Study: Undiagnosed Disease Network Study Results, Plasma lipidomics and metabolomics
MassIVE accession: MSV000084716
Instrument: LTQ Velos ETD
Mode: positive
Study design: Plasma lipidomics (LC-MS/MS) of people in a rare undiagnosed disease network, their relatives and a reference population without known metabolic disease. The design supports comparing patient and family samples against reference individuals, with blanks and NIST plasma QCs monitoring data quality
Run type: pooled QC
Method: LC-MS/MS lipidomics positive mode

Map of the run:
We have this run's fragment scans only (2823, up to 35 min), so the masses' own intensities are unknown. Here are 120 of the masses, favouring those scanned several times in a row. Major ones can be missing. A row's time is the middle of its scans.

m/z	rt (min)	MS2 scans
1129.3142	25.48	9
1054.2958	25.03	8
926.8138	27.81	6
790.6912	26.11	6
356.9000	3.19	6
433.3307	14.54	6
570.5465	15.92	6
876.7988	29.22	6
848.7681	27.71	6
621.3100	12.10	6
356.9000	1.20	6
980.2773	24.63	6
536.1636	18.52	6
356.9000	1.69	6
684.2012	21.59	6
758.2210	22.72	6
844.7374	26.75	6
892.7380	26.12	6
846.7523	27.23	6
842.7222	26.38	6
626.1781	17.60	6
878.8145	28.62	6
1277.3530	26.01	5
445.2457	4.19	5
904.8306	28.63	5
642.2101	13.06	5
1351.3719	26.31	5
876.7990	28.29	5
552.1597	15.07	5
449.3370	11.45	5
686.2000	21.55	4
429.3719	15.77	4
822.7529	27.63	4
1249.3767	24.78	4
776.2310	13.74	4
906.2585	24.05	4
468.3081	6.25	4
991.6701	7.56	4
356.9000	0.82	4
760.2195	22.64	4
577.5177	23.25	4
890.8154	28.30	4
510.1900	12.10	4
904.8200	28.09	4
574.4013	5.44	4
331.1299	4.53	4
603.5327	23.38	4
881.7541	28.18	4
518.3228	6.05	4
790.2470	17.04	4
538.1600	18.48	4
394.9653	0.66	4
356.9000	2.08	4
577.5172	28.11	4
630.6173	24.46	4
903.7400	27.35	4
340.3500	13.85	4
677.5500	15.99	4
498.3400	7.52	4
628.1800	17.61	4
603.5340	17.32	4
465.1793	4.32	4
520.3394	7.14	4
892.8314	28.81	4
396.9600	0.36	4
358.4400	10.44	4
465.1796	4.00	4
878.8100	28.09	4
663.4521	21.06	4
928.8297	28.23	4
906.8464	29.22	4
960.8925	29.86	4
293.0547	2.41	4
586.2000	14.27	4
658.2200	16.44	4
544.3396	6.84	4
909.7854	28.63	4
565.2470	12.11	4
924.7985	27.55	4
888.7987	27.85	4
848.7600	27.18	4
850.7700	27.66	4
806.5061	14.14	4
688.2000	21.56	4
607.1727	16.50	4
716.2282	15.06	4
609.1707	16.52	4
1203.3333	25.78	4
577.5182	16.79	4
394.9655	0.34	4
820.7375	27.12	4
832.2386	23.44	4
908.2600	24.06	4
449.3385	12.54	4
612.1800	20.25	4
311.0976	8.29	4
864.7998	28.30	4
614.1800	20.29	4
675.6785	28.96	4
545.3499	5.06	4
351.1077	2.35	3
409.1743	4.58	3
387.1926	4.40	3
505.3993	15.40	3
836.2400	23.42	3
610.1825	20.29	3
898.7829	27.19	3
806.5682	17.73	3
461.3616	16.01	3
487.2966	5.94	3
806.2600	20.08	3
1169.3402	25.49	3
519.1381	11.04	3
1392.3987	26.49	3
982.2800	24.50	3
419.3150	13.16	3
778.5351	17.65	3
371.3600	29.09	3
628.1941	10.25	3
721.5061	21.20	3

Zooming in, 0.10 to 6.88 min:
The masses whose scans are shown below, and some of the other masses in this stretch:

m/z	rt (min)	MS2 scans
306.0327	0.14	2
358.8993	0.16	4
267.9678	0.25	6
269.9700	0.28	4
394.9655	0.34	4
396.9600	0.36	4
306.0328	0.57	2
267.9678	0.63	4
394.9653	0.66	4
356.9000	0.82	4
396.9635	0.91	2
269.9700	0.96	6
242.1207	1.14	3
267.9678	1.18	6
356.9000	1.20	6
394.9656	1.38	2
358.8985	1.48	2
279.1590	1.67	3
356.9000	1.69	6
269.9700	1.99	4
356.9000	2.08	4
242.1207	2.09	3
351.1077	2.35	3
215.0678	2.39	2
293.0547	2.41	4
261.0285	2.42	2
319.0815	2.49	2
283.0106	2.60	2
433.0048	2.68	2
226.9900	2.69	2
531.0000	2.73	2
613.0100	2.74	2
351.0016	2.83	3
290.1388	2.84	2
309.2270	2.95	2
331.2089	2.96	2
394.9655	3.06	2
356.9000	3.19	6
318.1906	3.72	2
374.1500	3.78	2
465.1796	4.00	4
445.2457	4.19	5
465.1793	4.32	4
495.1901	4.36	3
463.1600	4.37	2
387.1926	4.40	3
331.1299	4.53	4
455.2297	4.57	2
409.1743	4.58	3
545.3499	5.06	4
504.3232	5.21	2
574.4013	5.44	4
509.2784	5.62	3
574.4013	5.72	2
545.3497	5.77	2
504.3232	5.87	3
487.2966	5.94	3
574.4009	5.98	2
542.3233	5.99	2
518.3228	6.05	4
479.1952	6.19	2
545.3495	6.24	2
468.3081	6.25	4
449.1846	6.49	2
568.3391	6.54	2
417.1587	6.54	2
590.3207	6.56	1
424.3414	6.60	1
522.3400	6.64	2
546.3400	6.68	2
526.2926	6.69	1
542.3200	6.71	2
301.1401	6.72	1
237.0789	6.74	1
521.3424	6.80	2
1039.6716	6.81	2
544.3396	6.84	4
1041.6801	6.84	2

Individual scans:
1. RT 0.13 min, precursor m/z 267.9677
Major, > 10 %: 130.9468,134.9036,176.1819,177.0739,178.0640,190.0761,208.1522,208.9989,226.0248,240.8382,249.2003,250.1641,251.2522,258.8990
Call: Likely inorganic or metal-containing ion. This scan alone may not settle the call. Confidence 0.78.

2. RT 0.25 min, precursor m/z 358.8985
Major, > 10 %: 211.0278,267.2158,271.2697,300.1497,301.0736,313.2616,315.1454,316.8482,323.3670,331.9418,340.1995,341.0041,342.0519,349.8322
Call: Likely inorganic or metal-containing ion. This scan alone may not settle the call. Confidence 0.78.

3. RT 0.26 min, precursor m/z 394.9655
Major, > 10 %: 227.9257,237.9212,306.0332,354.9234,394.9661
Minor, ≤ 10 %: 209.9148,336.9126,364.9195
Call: Likely inorganic or metal-containing ion. Confidence 0.80.

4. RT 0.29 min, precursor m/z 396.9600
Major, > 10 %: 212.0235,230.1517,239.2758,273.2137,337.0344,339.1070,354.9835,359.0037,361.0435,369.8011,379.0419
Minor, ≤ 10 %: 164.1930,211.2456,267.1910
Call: Likely inorganic or metal-containing ion. This scan alone may not settle the call. Confidence 0.78.

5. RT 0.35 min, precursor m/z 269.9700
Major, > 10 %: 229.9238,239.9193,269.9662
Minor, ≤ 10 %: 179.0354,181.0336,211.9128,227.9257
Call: Likely inorganic or metal-containing ion. Confidence 0.80.

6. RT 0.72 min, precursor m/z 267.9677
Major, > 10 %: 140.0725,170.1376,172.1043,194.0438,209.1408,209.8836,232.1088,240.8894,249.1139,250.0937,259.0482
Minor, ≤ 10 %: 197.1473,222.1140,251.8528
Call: Likely inorganic or metal-containing ion. This scan alone may not settle the call. Confidence 0.78.

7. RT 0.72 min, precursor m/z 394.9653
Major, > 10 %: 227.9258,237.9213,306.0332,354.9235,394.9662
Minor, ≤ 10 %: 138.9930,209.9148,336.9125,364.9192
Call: Likely inorganic or metal-containing ion. Confidence 0.80.

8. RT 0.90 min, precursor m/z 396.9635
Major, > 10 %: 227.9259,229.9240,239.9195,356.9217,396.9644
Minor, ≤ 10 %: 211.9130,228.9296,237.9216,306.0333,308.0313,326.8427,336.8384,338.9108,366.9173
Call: Likely inorganic or metal-containing ion. Confidence 0.80.

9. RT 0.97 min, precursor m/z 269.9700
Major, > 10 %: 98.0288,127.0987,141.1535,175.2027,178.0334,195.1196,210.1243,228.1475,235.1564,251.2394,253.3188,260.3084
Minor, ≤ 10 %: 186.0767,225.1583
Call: Likely inorganic or metal-containing ion. This scan alone may not settle the call. Confidence 0.78.

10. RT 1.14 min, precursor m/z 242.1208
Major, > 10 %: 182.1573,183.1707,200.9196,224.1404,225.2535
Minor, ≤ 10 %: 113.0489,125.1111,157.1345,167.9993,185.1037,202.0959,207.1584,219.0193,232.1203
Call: Best ion formula, uncertain: C12H20NO2S+. This scan alone may not settle the call. Much of the strong signal is not assigned to this ion.

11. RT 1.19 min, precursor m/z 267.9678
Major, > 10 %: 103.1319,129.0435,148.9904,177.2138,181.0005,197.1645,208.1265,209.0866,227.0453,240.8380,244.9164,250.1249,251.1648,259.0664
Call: Likely inorganic or metal-containing ion. This scan alone may not settle the call. Confidence 0.78.

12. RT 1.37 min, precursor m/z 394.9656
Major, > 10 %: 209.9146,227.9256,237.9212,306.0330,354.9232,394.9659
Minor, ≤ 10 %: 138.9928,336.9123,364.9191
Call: Likely inorganic or metal-containing ion. Confidence 0.80.

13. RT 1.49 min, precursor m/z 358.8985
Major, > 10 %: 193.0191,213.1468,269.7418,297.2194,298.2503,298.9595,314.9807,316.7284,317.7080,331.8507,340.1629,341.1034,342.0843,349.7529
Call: Likely inorganic or metal-containing ion. This scan alone may not settle the call. Confidence 0.78.

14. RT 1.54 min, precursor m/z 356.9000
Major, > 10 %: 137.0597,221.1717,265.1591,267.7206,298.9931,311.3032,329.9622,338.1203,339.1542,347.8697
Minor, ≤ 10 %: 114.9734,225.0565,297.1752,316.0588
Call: Likely inorganic or metal-containing ion. This scan alone may not settle the call. Confidence 0.78.

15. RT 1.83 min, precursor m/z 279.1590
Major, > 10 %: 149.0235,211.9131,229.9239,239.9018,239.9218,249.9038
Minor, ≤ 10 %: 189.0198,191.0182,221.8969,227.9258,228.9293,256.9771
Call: Best ion formula, uncertain: C16H23O4+. Much of the strong signal is not assigned to this ion.

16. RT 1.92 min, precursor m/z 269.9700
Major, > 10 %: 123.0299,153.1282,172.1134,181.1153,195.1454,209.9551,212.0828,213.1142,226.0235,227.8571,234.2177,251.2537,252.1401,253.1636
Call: Likely inorganic or metal-containing ion. This scan alone may not settle the call. Confidence 0.78.

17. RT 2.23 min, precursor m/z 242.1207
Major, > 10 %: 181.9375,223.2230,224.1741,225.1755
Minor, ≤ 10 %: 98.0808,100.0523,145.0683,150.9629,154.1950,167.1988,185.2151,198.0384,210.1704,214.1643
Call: Best ion formula, uncertain: C12H20NO2S+. This scan alone may not settle the call. Much of the strong signal is not assigned to this ion.

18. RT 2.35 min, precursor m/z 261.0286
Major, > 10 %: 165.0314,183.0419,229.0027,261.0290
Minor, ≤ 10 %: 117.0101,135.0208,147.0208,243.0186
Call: Likely metal adduct ion. Confidence 0.72.

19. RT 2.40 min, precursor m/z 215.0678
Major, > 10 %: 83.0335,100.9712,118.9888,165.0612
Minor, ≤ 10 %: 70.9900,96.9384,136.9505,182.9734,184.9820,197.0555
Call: Candidate ion formulas, none certain: C6H16O6P+, score 0.34. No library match.

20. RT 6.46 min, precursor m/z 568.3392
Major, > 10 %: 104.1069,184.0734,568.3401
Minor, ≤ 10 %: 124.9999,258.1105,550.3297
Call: Fragments are those of a lysophosphatidylcholine. Mass fits LPC 22:6, C30H50NO7P, as [M+H]+.
Peak assignments:
- 568.3401 C30H51NO7P+ precursor
- 550.3297 C30H49NO6P+ (loss of H2O)
- 184.0734 C5H15NO4P+
- 104.1069 C5H14NO+

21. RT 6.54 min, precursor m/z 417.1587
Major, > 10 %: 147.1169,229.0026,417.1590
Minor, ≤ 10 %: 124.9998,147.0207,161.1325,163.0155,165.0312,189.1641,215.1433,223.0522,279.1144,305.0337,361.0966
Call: [M+H]+ of C19H30O6P2; a weak lead is CC(C)(C)c1ccc(OP2OCC3(COP(O)OC3)CO2)c(C(C)(C)C)c1 or something close to it. Confidence 0.51.
Possible structures for C19H30O6P2 [M+H]+ (probability):
- CC(C)(C)c1ccc(OP2OCC3(COP(O)OC3)CO2)c(C(C)(C)C)c1: 0.35
- other: 0.65
Peak assignments:
- 417.1590 C19H31O6P2+ precursor
- 361.0966 C15H23O6P2+ (loss of C4H8)
- 305.0337 C11H15O6P2+
- 279.1144 C15H20O3P+
- 229.0026 C5H11O6P2+
- 223.0522 C11H12O3P+
- 215.1433 C15H19O+
- 189.1641 C14H21+
- 161.1325 C12H17+
- 147.1169 C11H15+
- 147.0207 C5H8O3P+

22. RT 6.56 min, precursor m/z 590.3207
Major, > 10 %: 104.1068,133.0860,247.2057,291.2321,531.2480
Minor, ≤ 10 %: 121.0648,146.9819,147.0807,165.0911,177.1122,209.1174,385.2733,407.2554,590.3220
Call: Comes out with scan 20, and the two masses fit one molecule, C30H50NO7P, as [M+H]+ there and [M+Na]+ here. A weak lead: LPC 22:6, C30H50NO7P, [M+Na]+. Confidence 0.64.
Peak assignments:
- 590.3220 C30H50NNaO7P+ precursor
- 531.2480 C27H41NaO7P+ (loss of C3H9N)
- 291.2321 C19H31O2+
- 247.2057 C17H27O+
- 165.0911 C10H13O2+
- 146.9819 C2H5NaO4P+
- 121.0648 C8H9O+
- 104.1068 C5H14NO+

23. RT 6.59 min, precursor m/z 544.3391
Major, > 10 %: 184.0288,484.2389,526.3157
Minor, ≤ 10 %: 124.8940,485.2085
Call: Best ion formula, uncertain: C28H51NO7P+. This scan alone may not settle the call. Much of the strong signal is not assigned to this ion.

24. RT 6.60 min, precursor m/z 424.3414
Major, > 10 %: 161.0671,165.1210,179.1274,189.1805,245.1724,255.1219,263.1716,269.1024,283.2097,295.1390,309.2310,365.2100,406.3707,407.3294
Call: Best ion formula, uncertain: C25H46NO4+. Much of the strong signal is not assigned to this ion.

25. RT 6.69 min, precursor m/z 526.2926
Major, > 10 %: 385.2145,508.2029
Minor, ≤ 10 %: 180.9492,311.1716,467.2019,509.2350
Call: Best ion formula, uncertain: C27H45NO7P+. This scan alone may not settle the call. Much of the strong signal is not assigned to this ion.

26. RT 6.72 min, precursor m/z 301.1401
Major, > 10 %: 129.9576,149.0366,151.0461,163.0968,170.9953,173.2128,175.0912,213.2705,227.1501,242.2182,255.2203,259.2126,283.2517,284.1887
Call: Best ion formula, uncertain: C16H22NaO4+. This scan alone may not settle the call. Much of the strong signal is not assigned to this ion.

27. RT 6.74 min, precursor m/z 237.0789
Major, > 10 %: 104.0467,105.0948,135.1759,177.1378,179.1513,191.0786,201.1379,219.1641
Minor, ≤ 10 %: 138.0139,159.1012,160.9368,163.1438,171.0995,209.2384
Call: Small ions: 159.1012 C8H15O3+. No formula scored well. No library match.

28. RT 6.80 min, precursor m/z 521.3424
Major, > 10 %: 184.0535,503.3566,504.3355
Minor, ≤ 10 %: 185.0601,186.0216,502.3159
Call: The ion is C26H51NO7P+. What was isolated is the M+1 isotope of that ion.

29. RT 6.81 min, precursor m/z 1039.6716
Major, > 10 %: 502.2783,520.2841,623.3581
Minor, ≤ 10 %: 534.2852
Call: Best ion formula, uncertain: C52H101N2O14P2+. This scan alone may not settle the call. Much of the strong signal is not assigned to this ion.

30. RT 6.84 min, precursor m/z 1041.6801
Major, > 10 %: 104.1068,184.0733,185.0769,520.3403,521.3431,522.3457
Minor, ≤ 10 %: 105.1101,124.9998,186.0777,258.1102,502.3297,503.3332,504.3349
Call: Best ion formula, uncertain: C52H101N2O14P2+. What was isolated is the M+2 isotope of that ion. Confidence 0.64.

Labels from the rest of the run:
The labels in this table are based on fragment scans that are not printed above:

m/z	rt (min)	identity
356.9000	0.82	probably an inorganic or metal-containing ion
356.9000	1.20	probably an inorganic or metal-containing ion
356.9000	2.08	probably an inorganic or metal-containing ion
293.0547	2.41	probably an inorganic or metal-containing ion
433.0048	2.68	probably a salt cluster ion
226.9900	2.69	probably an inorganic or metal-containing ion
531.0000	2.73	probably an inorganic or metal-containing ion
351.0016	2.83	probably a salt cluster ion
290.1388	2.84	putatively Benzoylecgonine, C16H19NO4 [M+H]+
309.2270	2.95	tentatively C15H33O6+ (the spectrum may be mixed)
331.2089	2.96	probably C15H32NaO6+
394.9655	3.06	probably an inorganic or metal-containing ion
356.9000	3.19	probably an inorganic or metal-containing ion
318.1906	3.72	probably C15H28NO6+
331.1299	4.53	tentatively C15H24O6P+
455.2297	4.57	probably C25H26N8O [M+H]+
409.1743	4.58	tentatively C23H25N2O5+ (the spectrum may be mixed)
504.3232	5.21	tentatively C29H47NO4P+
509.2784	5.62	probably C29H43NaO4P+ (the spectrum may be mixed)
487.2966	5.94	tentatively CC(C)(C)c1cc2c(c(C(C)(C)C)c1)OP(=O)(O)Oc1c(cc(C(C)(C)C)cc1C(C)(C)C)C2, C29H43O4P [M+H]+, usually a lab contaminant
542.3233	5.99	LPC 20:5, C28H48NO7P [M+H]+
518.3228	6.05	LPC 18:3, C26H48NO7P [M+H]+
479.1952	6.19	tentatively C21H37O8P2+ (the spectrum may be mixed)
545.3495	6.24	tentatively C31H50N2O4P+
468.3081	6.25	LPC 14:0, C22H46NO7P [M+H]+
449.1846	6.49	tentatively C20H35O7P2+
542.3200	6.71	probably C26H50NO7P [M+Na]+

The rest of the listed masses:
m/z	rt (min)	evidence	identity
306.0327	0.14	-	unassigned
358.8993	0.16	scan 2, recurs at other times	probably an inorganic or metal-containing ion (perhaps background, or a peak's tail)
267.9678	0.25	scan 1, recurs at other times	probably an inorganic or metal-containing ion (perhaps background, or a peak's tail)
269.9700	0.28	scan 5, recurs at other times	probably an inorganic or metal-containing ion (perhaps background, or a peak's tail)
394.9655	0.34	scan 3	probably an inorganic or metal-containing ion
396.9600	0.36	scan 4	probably an inorganic or metal-containing ion
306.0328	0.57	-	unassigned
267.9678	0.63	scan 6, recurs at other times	probably an inorganic or metal-containing ion (perhaps background, or a peak's tail)
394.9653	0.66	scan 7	probably an inorganic or metal-containing ion
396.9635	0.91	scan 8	probably an inorganic or metal-containing ion
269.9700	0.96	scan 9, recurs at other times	probably an inorganic or metal-containing ion (perhaps background, or a peak's tail)
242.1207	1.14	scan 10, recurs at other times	tentatively C12H20NO2S+ (the spectrum may be mixed) (perhaps background, or a peak's tail)
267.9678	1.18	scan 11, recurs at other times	probably an inorganic or metal-containing ion (perhaps background, or a peak's tail)
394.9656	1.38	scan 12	probably an inorganic or metal-containing ion
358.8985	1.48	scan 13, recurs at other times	probably an inorganic or metal-containing ion (perhaps background, or a peak's tail)
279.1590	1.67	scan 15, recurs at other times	tentatively C16H23O4+ (the spectrum may be mixed) (perhaps background, or a peak's tail)
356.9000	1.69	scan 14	probably an inorganic or metal-containing ion
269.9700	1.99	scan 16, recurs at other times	probably an inorganic or metal-containing ion (perhaps background, or a peak's tail)
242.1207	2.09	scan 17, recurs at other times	tentatively C12H20NO2S+ (the spectrum may be mixed) (perhaps background, or a peak's tail)
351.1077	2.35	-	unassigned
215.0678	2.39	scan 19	unassigned
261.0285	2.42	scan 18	probably a metal adduct ion
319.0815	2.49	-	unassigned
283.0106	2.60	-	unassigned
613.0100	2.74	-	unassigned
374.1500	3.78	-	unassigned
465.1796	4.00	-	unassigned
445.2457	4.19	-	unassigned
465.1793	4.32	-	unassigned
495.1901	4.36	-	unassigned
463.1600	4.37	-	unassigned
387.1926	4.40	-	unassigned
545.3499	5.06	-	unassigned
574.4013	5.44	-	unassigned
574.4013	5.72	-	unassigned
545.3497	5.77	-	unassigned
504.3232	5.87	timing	probably [M+NH4]+ of the molecule that gives 487.2966 (C29H43O4P), usually a lab contaminant
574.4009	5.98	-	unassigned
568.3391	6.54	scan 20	LPC 22:6, C30H50NO7P [M+H]+
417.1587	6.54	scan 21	tentatively CC(C)(C)c1ccc(OP2OCC3(COP(O)OC3)CO2)c(C(C)(C)C)c1 or an isomer, C19H30O6P2 [M+H]+, usually a lab contaminant
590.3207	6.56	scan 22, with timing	probably [M+Na]+ of the molecule that gives 568.3391 (LPC 22:6)
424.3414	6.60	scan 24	tentatively C25H46NO4+ (the spectrum may be mixed)
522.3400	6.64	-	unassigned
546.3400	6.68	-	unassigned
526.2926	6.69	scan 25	tentatively C27H45NO7P+ (the spectrum may be mixed)
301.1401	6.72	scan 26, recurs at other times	tentatively C16H22NaO4+ (the spectrum may be mixed) (perhaps background, or a peak's tail)
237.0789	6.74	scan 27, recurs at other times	unassigned (perhaps background, or a peak's tail)
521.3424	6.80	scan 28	perhaps an isotope peak of C26H51NO7P+
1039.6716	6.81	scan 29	tentatively C52H101N2O14P2+ (the spectrum may be mixed)
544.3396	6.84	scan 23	tentatively C28H51NO7P+ (the spectrum may be mixed)
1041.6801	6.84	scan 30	perhaps an isotope peak of C52H101N2O14P2+

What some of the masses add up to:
- At 5.94 min, 2 masses probably come from one molecule, tentatively CC(C)(C)c1cc2c(c(C(C)(C)C)c1)OP(=O)(O)Oc1c(cc(C(C)(C)C)cc1C(C)(C)C)C2 (C29H43O4P), usually a lab contaminant: 487.2966 [M+H]+ and 504.3232 [M+NH4]+.
- At 6.54 min, 2 masses probably come from one molecule, LPC 22:6 (C30H50NO7P): 568.3391 [M+H]+ and 590.3207 [M+Na]+.